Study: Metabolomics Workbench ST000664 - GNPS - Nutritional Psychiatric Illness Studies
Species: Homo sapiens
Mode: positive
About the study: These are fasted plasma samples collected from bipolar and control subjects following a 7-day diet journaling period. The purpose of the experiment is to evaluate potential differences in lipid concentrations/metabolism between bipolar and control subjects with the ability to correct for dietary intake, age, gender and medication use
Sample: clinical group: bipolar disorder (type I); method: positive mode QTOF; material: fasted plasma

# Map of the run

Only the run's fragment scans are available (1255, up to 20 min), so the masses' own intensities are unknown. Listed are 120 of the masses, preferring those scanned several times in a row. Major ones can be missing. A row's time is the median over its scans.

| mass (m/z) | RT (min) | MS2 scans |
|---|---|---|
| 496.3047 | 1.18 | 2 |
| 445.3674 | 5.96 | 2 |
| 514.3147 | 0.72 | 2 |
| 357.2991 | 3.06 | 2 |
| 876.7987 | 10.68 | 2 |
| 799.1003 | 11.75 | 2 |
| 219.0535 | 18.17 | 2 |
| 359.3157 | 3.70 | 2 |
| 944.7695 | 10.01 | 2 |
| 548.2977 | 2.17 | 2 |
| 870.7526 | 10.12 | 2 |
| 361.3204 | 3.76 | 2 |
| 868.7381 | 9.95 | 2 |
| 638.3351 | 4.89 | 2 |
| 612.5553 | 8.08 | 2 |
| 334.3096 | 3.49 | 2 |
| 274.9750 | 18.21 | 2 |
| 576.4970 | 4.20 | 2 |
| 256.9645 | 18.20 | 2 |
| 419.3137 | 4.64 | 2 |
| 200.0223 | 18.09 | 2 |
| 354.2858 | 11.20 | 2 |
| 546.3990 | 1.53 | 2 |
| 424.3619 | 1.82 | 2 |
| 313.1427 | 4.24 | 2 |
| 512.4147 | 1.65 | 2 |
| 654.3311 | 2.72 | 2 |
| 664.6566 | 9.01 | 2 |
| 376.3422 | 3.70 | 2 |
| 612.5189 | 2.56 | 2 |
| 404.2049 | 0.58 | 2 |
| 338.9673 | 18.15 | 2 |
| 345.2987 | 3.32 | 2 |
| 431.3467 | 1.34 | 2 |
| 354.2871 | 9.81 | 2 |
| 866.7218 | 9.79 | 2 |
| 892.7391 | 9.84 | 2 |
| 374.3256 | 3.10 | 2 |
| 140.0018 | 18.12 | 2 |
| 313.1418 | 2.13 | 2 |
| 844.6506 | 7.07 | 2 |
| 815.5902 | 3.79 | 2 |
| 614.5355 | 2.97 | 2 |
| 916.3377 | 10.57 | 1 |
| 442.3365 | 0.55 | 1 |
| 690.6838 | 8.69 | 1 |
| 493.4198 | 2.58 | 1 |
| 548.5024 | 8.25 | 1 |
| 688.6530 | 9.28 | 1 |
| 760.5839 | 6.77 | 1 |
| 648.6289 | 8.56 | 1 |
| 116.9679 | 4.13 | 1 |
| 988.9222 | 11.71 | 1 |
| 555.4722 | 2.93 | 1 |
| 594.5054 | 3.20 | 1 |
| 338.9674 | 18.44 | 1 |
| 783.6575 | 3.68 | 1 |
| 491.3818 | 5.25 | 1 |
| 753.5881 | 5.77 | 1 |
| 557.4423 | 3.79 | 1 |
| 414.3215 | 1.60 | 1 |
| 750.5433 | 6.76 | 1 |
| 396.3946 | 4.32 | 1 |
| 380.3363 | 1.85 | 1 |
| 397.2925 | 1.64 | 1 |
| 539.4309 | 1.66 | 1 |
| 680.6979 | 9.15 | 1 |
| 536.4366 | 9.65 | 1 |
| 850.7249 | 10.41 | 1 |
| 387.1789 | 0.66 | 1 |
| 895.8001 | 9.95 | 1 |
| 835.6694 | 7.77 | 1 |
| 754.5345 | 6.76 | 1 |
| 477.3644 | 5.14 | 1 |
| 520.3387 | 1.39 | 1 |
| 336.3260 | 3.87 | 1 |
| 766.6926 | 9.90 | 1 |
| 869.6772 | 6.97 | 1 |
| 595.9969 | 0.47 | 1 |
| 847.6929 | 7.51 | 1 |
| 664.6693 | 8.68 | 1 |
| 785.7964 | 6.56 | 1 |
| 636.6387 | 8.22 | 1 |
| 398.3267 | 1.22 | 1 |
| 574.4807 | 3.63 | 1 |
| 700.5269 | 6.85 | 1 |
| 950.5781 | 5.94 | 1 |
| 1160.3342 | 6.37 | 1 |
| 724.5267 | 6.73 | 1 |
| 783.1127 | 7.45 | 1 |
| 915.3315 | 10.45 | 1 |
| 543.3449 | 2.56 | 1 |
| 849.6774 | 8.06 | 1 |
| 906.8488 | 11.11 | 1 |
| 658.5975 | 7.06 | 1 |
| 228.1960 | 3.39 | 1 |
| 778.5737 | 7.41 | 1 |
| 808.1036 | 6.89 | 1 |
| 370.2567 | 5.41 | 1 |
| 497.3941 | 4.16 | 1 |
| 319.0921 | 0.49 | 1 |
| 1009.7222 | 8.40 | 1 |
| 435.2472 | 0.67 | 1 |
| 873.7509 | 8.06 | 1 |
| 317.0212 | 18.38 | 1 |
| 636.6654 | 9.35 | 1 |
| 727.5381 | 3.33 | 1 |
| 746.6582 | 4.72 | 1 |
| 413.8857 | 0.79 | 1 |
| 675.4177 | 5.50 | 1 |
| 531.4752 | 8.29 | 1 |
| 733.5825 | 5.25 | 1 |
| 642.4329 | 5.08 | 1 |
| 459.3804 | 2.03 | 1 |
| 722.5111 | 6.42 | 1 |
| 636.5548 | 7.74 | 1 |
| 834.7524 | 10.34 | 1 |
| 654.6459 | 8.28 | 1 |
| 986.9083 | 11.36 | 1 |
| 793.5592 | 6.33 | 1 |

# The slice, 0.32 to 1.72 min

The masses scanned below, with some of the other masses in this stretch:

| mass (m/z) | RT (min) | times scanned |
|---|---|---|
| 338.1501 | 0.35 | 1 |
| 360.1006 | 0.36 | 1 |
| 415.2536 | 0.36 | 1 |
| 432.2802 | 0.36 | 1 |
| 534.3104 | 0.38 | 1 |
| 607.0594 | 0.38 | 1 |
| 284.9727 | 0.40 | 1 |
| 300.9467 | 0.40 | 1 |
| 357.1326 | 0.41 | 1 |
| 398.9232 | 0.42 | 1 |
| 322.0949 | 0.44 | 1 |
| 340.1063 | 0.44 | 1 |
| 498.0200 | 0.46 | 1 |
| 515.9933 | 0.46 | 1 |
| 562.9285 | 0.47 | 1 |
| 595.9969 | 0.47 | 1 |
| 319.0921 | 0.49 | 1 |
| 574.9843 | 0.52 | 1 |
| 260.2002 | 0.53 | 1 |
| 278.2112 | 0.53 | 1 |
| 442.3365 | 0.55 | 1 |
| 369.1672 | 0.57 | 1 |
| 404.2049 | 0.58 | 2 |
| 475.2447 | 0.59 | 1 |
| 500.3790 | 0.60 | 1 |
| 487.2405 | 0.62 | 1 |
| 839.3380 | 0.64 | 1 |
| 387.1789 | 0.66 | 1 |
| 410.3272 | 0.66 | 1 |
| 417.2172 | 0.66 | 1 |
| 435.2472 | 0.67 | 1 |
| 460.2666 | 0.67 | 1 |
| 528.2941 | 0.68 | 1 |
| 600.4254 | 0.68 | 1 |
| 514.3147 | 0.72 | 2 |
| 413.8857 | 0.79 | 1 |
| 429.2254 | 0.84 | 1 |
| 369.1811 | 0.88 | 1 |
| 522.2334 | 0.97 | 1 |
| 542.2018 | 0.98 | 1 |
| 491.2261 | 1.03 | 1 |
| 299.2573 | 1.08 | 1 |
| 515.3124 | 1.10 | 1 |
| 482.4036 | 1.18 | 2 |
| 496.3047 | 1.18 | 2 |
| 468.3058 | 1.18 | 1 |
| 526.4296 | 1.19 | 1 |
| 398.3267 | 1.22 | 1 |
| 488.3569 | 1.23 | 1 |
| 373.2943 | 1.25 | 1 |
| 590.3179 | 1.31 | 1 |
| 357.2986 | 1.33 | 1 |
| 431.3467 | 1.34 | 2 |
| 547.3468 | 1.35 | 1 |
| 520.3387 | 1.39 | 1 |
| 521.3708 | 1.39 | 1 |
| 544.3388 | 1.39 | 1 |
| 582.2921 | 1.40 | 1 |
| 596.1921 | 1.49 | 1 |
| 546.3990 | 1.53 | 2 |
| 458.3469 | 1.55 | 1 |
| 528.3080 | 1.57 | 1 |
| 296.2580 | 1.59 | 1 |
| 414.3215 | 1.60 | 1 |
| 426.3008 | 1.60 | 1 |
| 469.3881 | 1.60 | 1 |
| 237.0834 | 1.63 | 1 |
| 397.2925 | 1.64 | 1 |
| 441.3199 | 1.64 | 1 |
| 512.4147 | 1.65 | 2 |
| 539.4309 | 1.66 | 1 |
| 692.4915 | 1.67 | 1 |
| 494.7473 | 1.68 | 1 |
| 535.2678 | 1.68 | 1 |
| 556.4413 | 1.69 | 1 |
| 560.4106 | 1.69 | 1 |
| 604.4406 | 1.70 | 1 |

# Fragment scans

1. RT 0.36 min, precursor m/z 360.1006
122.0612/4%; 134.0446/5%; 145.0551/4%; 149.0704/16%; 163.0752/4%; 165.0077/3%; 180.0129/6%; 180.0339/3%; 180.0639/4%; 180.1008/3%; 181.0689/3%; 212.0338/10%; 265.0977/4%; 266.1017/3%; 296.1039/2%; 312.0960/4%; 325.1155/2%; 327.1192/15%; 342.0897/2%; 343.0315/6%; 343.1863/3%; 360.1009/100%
[M+H]+ of C17H17N3O4S; best candidate, uncertain: Omeprazole sulfide 5-carboxylic acid, COc1ccc2nc(SCc3ncc(C(=O)O)c(OC)c3C)[nH]c2c1. Estimated probability 0.55.
Candidates for C17H17N3O4S [M+H]+, with the chance of each:
0.55 Omeprazole sulfide 5-carboxylic acid, COc1ccc2nc(SCc3ncc(C(=O)O)c(OC)c3C)[nH]c2c1
0.08 COC(=O)c1c[nH]c(CSc2nc3ccc(OC)cc3[nH]2)c(C)c1=O (in silico)
0.37 not listed
Peak formulas, by exact mass:
122.0612: C7H8NO+
134.0446: C4H8NO4+
149.0704: C8H9N2O+
163.0752: C10H11O2+
180.0129: C8H6NO2S+
180.0339: C5H10NO4S+
181.0689: C10H13OS+
265.0977: C16H13N2O2+ loss of CH5NO2S
296.1039: C16H14N3O3+ loss of CH4OS
342.0897: C17H16N3O3S+ loss of H2O
360.1009: C17H18N3O4S+ precursor

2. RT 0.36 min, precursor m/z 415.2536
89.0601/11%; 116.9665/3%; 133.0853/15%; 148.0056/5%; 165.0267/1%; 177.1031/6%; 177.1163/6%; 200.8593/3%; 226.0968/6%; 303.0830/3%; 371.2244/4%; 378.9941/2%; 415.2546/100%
[M+H]+ of C18H38O10; best candidate, uncertain: Nonaethylene glycol, OCCOCCOCCOCCOCCOCCOCCOCCOCCO.

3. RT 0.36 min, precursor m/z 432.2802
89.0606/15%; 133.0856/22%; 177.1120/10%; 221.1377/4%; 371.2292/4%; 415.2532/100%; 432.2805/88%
Comes out with scan 2, and together they fit one molecule, C18H38O10, as [M+H]+ there and [M+NH4]+ here. [M+NH4]+ of C18H38O10, probably Nonaethylene glycol, OCCOCCOCCOCCOCCOCCOCCOCCOCCO. Estimated probability 0.86. Likely class: Organooxygen compounds.
Candidates for C18H38O10 [M+NH4]+, with the chance of each:
0.86 Nonaethylene glycol, OCCOCCOCCOCCOCCOCCOCCOCCOCCO
0.14 not listed
Peak formulas, by exact mass:
89.0606: C4H9O2+ (piece *CCOCCO)
133.0856: C6H13O3+ (piece *CCOCCOCCO)
177.1120: C8H17O4+ (piece *CCOCCOCCOCCO)
371.2292: C16H35O9+ (piece *OCCOCCOCCOCCOCCOCCOCCOCCO)
415.2532: C18H39O10+ loss of NH3
432.2805: C18H42NO10+ precursor

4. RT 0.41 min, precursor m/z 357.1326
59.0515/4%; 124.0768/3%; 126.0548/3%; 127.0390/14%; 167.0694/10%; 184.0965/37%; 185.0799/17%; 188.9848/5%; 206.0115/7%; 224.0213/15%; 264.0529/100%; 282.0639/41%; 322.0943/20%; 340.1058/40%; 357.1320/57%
Level 2: topiramate | C12H21NO8S | [M+NH4]+ | CC1(C)OC2COC3(COS(N)(=O)=O)OC(C)(C)OC3C2O1 A positional isomer or stereoisomer could give the same spectrum. Belongs to Organoheterocyclic compounds > Dioxolopyrans.
Peak formulas, by exact mass:
127.0390: C6H7O3+
184.0965: C9H14NO3+
264.0529: C9H14NO6S+
282.0639: C9H16NO7S+ loss of C3H9NO
322.0943: C12H20NO7S+ loss of H2O + NH3
340.1058: C12H22NO8S+ loss of NH3
357.1320: C12H25N2O8S+ precursor

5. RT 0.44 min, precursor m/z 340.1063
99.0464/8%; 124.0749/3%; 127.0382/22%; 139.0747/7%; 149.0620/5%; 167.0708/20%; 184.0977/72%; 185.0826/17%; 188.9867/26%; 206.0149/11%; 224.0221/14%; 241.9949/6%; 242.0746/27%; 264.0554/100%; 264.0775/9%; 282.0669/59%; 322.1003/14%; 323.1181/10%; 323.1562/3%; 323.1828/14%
Comes out with scan 4, and the two masses fit one molecule, C12H21NO8S, as [M+NH4]+ there and [M+H]+ here. [M+H]+ of C12H21NO8S: topiramate, CC1(C)OC2COC3(COS(N)(=O)=O)OC(C)(C)OC3C2O1, or an isomer much like it. Estimated probability 0.96. Likely class: Dioxolopyrans.
Candidates for C12H21NO8S [M+H]+, with the chance of each:
0.41 topiramate, CC1(C)OC2COC3(COS(N)(=O)=O)OC(C)(C)OC3C2O1
0.07 CC1(C)OC2CC3OC(C)(C)OC3(COS(N)(=O)=O)OC2O1
0.04 CCC1OC2COC3(COS(N)(=O)=O)OC(C)(C)OC3C2O1
0.04 CC1(C)OC2COC3(COC(C)(C)O3)C(OS(N)(=O)=O)C2O1
0.04 CC1(C)OCC(C2OC3OC(C)(C)OC3C2OS(N)(=O)=O)O1
0.40 not listed
Peak formulas, by exact mass:
127.0382: C6H7O3+
139.0747: C8H11O2+
167.0708: C9H11O3+
184.0977: C9H14NO3+
185.0826: C9H13O4+
224.0221: C6H10NO6S+
264.0554: C9H14NO6S+ loss of C3H8O2
282.0669: C9H16NO7S+ loss of C3H6O

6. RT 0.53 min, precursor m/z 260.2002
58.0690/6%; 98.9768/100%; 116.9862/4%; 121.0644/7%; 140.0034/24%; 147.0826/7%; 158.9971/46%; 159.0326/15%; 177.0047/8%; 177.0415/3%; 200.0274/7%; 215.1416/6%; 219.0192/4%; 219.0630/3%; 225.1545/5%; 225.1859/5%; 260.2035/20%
Ion formula C17H26NO+; adduct and structure open. Another ion of the same compound would help confirm this. Some main peaks are unassigned, so the spectrum may be mixed.

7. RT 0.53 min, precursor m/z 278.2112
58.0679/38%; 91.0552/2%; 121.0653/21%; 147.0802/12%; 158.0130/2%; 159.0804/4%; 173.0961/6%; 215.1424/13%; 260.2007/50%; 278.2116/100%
Neutral formula C17H27NO2 ([M+H]+); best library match Venlafaxine, SMILES CN(C)CC(c1ccc(OC)cc1)C1(O)CCCCC1. Compound class: Phenol ethers.
Peak formulas, by exact mass:
121.0653: C8H9O+
147.0802: C10H11O+
215.1424: C15H19O+
260.2007: C17H26NO+ loss of H2O
278.2116: C17H28NO2+ precursor

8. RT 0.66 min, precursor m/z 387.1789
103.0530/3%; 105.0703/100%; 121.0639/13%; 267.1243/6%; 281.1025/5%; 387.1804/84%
C22H27O6+; most likely C22H26O6 as [M+H]+. No structure assigned. Estimated probability 0.90.
Candidates for C22H26O6 [M+H]+, with the chance of each:
0.51 Cc1ccc(C2OC3COC(c4ccc(C)cc4)OC3C(C(O)CO)O2)cc1
0.05 Cc1ccc(C2OCC(C3OC(c4ccc(C)cc4)OC3C(O)CO)O2)cc1
0.04 Cc1ccc(C2OCC(C(O)C(O)C3COC(c4ccc(C)cc4)O3)O2)cc1
0.40 not listed
Peak formulas, by exact mass:
105.0703: C8H9+
267.1243: C14H19O5+
281.1025: C14H17O6+
387.1804: C22H27O6+ precursor

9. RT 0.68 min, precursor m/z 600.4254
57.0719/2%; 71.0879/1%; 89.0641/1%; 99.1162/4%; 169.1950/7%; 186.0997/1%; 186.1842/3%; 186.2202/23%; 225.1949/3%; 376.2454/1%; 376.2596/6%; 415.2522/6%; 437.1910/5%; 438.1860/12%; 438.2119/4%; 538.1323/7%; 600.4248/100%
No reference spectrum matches. No confident formula. By mass alone: 169.1950 C12H25+, 99.1162 C7H15+.

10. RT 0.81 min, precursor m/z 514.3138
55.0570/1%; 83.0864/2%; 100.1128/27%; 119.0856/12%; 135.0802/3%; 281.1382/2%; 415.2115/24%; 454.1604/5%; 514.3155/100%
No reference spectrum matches. Candidate ion formulas, none certain: C30H44NO6+, score 0.25; C28H45NNaO6+, score 0.11. By mass alone: 119.0856 C9H11+, 100.1128 C6H14N+, 83.0864 C6H11+.

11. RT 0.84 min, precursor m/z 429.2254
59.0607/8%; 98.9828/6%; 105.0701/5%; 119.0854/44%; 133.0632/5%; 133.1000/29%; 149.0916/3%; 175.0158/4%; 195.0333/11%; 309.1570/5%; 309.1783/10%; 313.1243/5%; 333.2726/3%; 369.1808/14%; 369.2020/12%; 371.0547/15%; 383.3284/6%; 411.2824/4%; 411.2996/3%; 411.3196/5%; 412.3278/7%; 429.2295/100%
Ion formula probably C25H33O6+. A better scan would help confirm this.

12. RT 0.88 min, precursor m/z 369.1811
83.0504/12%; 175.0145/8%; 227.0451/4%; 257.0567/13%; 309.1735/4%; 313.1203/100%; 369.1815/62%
Ion formula probably C21H25N2O4+. Estimated probability 0.73.
Peak formulas, by exact mass:
83.0504: C5H7O+
257.0567: C13H9N2O4+
313.1203: C17H17N2O4+ loss of C4H8
369.1815: C21H25N2O4+ precursor

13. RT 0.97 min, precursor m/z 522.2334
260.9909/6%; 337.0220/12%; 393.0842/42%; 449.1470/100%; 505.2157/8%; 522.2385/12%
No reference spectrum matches. Candidate ion formulas, none certain: C26H36NO10+, score 0.36.

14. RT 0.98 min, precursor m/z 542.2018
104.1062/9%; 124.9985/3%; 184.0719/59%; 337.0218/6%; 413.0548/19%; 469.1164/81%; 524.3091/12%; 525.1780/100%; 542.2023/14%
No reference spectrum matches. Candidate ion formulas, none certain: C25H34N3NaO7P+, score 0.13. Losses from the precursor: NH3 to 525.1780. By mass alone: 104.1062 C5H14NO+.

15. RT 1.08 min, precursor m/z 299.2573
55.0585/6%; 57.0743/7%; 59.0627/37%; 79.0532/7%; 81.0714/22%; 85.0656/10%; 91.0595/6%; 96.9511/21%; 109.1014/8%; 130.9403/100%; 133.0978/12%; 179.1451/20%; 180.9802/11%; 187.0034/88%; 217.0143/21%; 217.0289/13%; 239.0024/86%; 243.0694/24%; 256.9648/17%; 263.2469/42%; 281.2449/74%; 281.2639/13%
Ion formula probably C18H35O3+. Some main peaks are unassigned, so the spectrum may be mixed.

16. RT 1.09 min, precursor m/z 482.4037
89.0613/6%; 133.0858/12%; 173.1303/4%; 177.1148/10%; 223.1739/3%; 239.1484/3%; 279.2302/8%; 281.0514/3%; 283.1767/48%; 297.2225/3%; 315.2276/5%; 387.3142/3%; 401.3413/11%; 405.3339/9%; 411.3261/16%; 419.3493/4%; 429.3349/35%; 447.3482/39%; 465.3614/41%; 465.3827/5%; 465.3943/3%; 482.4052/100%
Ion formula C25H56NO7+; adduct and structure open. A better scan would help confirm this.

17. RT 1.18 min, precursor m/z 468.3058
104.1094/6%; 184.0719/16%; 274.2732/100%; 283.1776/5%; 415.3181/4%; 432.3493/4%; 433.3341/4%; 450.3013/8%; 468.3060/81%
Ion formula C22H47NO7P+; adduct and structure open. Estimated probability 1.00. Likely class: Glycerophospholipids.
Peak formulas, by exact mass:
274.2732: C16H36NO2+
450.3013: C22H45NO6P+ loss of H2O
468.3060: C22H47NO7P+ precursor

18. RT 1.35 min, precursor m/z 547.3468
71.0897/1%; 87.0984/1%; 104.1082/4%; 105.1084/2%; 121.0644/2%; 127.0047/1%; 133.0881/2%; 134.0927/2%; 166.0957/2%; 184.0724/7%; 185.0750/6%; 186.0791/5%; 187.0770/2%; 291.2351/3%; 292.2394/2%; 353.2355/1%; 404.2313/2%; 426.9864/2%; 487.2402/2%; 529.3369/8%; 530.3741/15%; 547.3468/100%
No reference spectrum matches. No confident formula. Losses from the precursor: H2O to 529.3369. By mass alone: 104.1082 C5H14NO+.

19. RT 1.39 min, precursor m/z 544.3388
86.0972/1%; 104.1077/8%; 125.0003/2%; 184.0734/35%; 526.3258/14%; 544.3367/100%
Lipid: LPC 20:4 (C28H50NO7P, [M+H]+). Double-bond position and branching are not determined.
Peak formulas, by exact mass:
104.1077: C5H14NO+
125.0003: C2H6O4P+
184.0734: C5H15NO4P+
544.3367: C28H51NO7P+ precursor

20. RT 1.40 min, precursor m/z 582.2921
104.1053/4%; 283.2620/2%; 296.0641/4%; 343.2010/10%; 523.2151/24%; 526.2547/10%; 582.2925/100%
Comes out with scan 19, and the two masses fit one molecule, C28H50NO7P, as [M+H]+ there and [M+K]+ here. The ion is then C28H50KNO7P+.

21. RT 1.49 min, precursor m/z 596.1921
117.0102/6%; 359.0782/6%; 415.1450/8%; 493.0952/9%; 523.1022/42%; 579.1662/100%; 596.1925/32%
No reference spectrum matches. Candidate ion formulas, none certain: C28H37BrF2N3O4+, score 0.14. Losses from the precursor: NH3 to 579.1662.

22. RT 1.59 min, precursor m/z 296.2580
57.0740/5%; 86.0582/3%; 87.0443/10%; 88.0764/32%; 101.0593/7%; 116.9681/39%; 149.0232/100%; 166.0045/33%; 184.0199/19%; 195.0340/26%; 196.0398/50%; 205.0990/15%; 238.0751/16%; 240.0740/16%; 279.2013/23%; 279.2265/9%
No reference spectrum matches. No confident formula. By mass alone: 88.0764 C4H10NO+, 87.0443 C4H7O2+.

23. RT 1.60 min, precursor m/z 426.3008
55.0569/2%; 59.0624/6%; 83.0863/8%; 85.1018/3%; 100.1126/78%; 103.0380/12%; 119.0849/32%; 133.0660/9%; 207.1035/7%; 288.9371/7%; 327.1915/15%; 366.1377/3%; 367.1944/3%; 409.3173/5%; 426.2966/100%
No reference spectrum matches. Candidate ion formulas, none certain: C27H40NO3+, score 0.52. If right, neutral C27H39NO3, [M+H]+. Assuming C27H40NO3+: assigned ions: 207.1035 C12H15O3+, 133.0660 C9H9O+, 119.0849 C9H11+, 100.1126 C6H14N+, 83.0863 C6H11+.

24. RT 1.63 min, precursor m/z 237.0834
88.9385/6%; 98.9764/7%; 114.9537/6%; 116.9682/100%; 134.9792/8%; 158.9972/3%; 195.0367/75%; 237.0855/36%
Likely inorganic or metal-containing ion. Estimated probability 0.93.

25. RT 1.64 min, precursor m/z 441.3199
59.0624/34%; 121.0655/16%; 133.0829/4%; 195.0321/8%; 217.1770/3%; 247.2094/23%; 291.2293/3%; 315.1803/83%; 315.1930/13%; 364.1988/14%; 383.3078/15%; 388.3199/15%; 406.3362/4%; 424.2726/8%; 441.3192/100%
C25H45O6+; most likely C25H44O6 as [M+H]+. No structure assigned. A better scan would help confirm this. Estimated probability 0.90.
Peak formulas, by exact mass:
121.0655: C8H9O+
315.1803: C16H27O6+
441.3192: C25H45O6+ precursor

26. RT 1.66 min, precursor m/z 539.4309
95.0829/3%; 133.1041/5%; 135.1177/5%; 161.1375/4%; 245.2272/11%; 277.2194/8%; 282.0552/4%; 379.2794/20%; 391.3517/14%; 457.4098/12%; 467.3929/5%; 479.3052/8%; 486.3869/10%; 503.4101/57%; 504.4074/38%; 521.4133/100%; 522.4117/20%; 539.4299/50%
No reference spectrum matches. No confident formula. Losses from the precursor: 2 H2O to 503.4101. By mass alone: 135.1177 C10H15+.

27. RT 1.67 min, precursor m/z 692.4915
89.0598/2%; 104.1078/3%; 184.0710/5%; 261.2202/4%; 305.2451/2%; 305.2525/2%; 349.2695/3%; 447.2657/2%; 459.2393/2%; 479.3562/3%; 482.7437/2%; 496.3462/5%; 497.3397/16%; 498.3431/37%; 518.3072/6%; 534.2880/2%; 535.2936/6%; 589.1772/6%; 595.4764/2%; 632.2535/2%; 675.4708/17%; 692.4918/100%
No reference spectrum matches. No confident formula. Losses from the precursor: NH3 to 675.4708. By mass alone: 104.1078 C5H14NO+, 89.0598 C4H9O2+.

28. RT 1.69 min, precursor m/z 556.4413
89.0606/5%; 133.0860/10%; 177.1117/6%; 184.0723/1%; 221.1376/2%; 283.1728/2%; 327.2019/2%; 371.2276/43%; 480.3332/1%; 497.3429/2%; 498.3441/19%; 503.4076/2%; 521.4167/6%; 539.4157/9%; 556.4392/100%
[M+NH4]+ of C28H58O9; a weak lead is Octaethylene glycol monododecyl ether, CCCCCCCCCCCCOCCOCCOCCOCCOCCOCCOCCOCCO or something close to it. Estimated probability 0.69. Likely class: Organooxygen compounds.
Peak formulas, by exact mass:
89.0606: C4H9O2+
133.0860: C6H13O3+
177.1117: C8H17O4+
371.2276: C16H35O9+
539.4157: C28H59O9+ loss of NH3
556.4392: C28H62NO9+ precursor

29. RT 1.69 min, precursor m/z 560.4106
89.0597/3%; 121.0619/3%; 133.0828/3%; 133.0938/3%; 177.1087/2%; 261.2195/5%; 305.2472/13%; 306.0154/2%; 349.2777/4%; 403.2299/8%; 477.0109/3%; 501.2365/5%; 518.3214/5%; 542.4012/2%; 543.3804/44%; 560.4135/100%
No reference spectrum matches. Candidate ion formulas, none certain: C29H58N3O5S+, score 0.08. By mass alone: 89.0597 C4H9O2+.

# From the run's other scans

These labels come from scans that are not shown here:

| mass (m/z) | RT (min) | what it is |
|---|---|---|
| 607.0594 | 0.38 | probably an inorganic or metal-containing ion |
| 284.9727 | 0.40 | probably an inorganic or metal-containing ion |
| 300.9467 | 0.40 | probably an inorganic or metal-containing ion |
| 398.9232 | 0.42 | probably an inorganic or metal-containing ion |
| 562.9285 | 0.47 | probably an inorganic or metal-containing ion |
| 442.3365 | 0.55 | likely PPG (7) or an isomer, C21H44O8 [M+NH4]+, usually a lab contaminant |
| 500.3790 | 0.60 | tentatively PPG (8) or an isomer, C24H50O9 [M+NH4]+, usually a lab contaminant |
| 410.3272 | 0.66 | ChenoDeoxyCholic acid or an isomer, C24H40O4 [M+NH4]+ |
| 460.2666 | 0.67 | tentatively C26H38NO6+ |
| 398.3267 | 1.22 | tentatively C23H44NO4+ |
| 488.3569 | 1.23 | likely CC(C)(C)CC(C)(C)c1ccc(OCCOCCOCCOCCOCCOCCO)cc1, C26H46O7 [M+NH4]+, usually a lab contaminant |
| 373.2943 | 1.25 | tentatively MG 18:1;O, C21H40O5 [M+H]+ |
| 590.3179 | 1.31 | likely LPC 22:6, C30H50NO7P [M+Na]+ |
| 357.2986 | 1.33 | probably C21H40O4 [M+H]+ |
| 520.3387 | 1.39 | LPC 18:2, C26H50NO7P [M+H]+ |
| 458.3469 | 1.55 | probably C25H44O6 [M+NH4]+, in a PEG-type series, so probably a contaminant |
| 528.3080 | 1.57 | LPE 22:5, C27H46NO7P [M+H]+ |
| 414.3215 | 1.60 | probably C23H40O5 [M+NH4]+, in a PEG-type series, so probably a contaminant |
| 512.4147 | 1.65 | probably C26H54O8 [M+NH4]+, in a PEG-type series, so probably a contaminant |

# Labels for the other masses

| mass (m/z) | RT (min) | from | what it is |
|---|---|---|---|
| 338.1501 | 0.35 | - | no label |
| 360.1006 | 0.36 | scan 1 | tentatively Omeprazole sulfide 5-carboxylic acid, C17H17N3O4S [M+H]+ |
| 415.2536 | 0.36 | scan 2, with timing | probably [M+H]+ of the molecule that gives 432.2802 (likely Nonaethylene glycol), usually a lab contaminant |
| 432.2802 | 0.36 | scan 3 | likely Nonaethylene glycol, C18H38O10 [M+NH4]+, usually a lab contaminant |
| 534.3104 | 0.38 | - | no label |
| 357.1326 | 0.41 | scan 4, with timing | probably [M+NH4]+ of the molecule that gives 340.1063 (topiramate or an isomer) |
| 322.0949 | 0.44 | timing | probably [M+H-H2O]+ of the molecule that gives 340.1063 (topiramate or an isomer) |
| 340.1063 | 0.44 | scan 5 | topiramate or an isomer, C12H21NO8S [M+H]+ |
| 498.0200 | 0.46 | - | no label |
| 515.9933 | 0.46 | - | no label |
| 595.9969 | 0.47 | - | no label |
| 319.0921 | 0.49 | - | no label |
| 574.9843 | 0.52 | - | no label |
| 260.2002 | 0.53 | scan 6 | probably C17H26NO+ (the spectrum may be mixed) |
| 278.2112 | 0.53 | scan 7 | putatively Venlafaxine, C17H27NO2 [M+H]+ |
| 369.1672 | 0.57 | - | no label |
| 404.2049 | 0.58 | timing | probably [M+NH4]+ of the molecule that gives 387.1789 (C22H26O6) |
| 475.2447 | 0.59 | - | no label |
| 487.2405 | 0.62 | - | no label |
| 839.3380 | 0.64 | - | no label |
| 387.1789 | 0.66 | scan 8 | probably C22H26O6 [M+H]+ |
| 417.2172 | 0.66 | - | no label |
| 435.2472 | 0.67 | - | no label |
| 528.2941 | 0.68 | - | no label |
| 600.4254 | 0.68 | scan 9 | no label |
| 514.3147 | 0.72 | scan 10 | no label |
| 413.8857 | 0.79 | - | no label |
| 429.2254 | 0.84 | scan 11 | tentatively C25H33O6+ |
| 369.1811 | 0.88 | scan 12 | tentatively C21H25N2O4+ |
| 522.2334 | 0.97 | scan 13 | no label |
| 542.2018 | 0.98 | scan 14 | no label |
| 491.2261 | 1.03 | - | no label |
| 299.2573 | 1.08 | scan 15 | tentatively C18H35O3+ (the spectrum may be mixed) |
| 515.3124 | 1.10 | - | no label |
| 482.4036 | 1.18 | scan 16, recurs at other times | probably C25H56NO7+ (perhaps background, or a peak's tail) |
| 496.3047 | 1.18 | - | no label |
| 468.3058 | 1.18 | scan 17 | C22H47NO7P+ |
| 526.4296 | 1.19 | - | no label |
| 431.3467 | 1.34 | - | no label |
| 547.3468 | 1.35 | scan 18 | no label |
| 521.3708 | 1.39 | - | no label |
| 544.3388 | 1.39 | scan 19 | LPC 20:4, C28H50NO7P [M+H]+ |
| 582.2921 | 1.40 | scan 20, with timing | probably [M+K]+ of the molecule that gives 544.3388 (LPC 20:4) |
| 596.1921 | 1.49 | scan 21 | no label |
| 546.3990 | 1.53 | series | likely an ethoxylated polymer, one of a series with steps of C2H4O |
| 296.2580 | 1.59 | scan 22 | no label |
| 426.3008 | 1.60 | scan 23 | no label |
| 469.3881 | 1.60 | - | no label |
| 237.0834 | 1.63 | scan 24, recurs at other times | probably an inorganic or metal-containing ion (perhaps background, or a peak's tail) |
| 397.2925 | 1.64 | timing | probably [M+H]+ of the molecule that gives 414.3215 (C23H40O5), in a PEG-type series, so probably a contaminant |
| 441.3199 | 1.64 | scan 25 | probably C25H44O6 [M+H]+ |
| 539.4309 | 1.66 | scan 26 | no label |
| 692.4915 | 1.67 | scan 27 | no label |
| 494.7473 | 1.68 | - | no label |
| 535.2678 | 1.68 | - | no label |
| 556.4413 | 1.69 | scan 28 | tentatively Octaethylene glycol monododecyl ether or an isomer, C28H58O9 [M+NH4]+, usually a lab contaminant |
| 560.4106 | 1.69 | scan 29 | no label |
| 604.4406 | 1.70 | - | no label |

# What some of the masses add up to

- At 0.36 min, 2 masses probably come from one molecule, likely Nonaethylene glycol (C18H38O10), usually a lab contaminant: 432.2802 [M+NH4]+ and 415.2536 [M+H]+.
- At 0.44 min, 3 masses probably come from one molecule, topiramate or an isomer (C12H21NO8S): 340.1063 [M+H]+, 357.1326 [M+NH4]+ and 322.0949 [M+H-H2O]+.
- At 0.66 min, 2 masses probably come from one molecule, C22H26O6: 387.1789 [M+H]+ and 404.2049 [M+NH4]+.
- At 1.39 min, 2 masses probably come from one molecule, LPC 20:4 (C28H50NO7P): 544.3388 [M+H]+ and 582.2921 [M+K]+.
- At 1.60 min, 2 masses probably come from one molecule, C23H40O5, in a PEG-type series, so probably a contaminant: 414.3215 [M+NH4]+ and 397.2925 [M+H]+.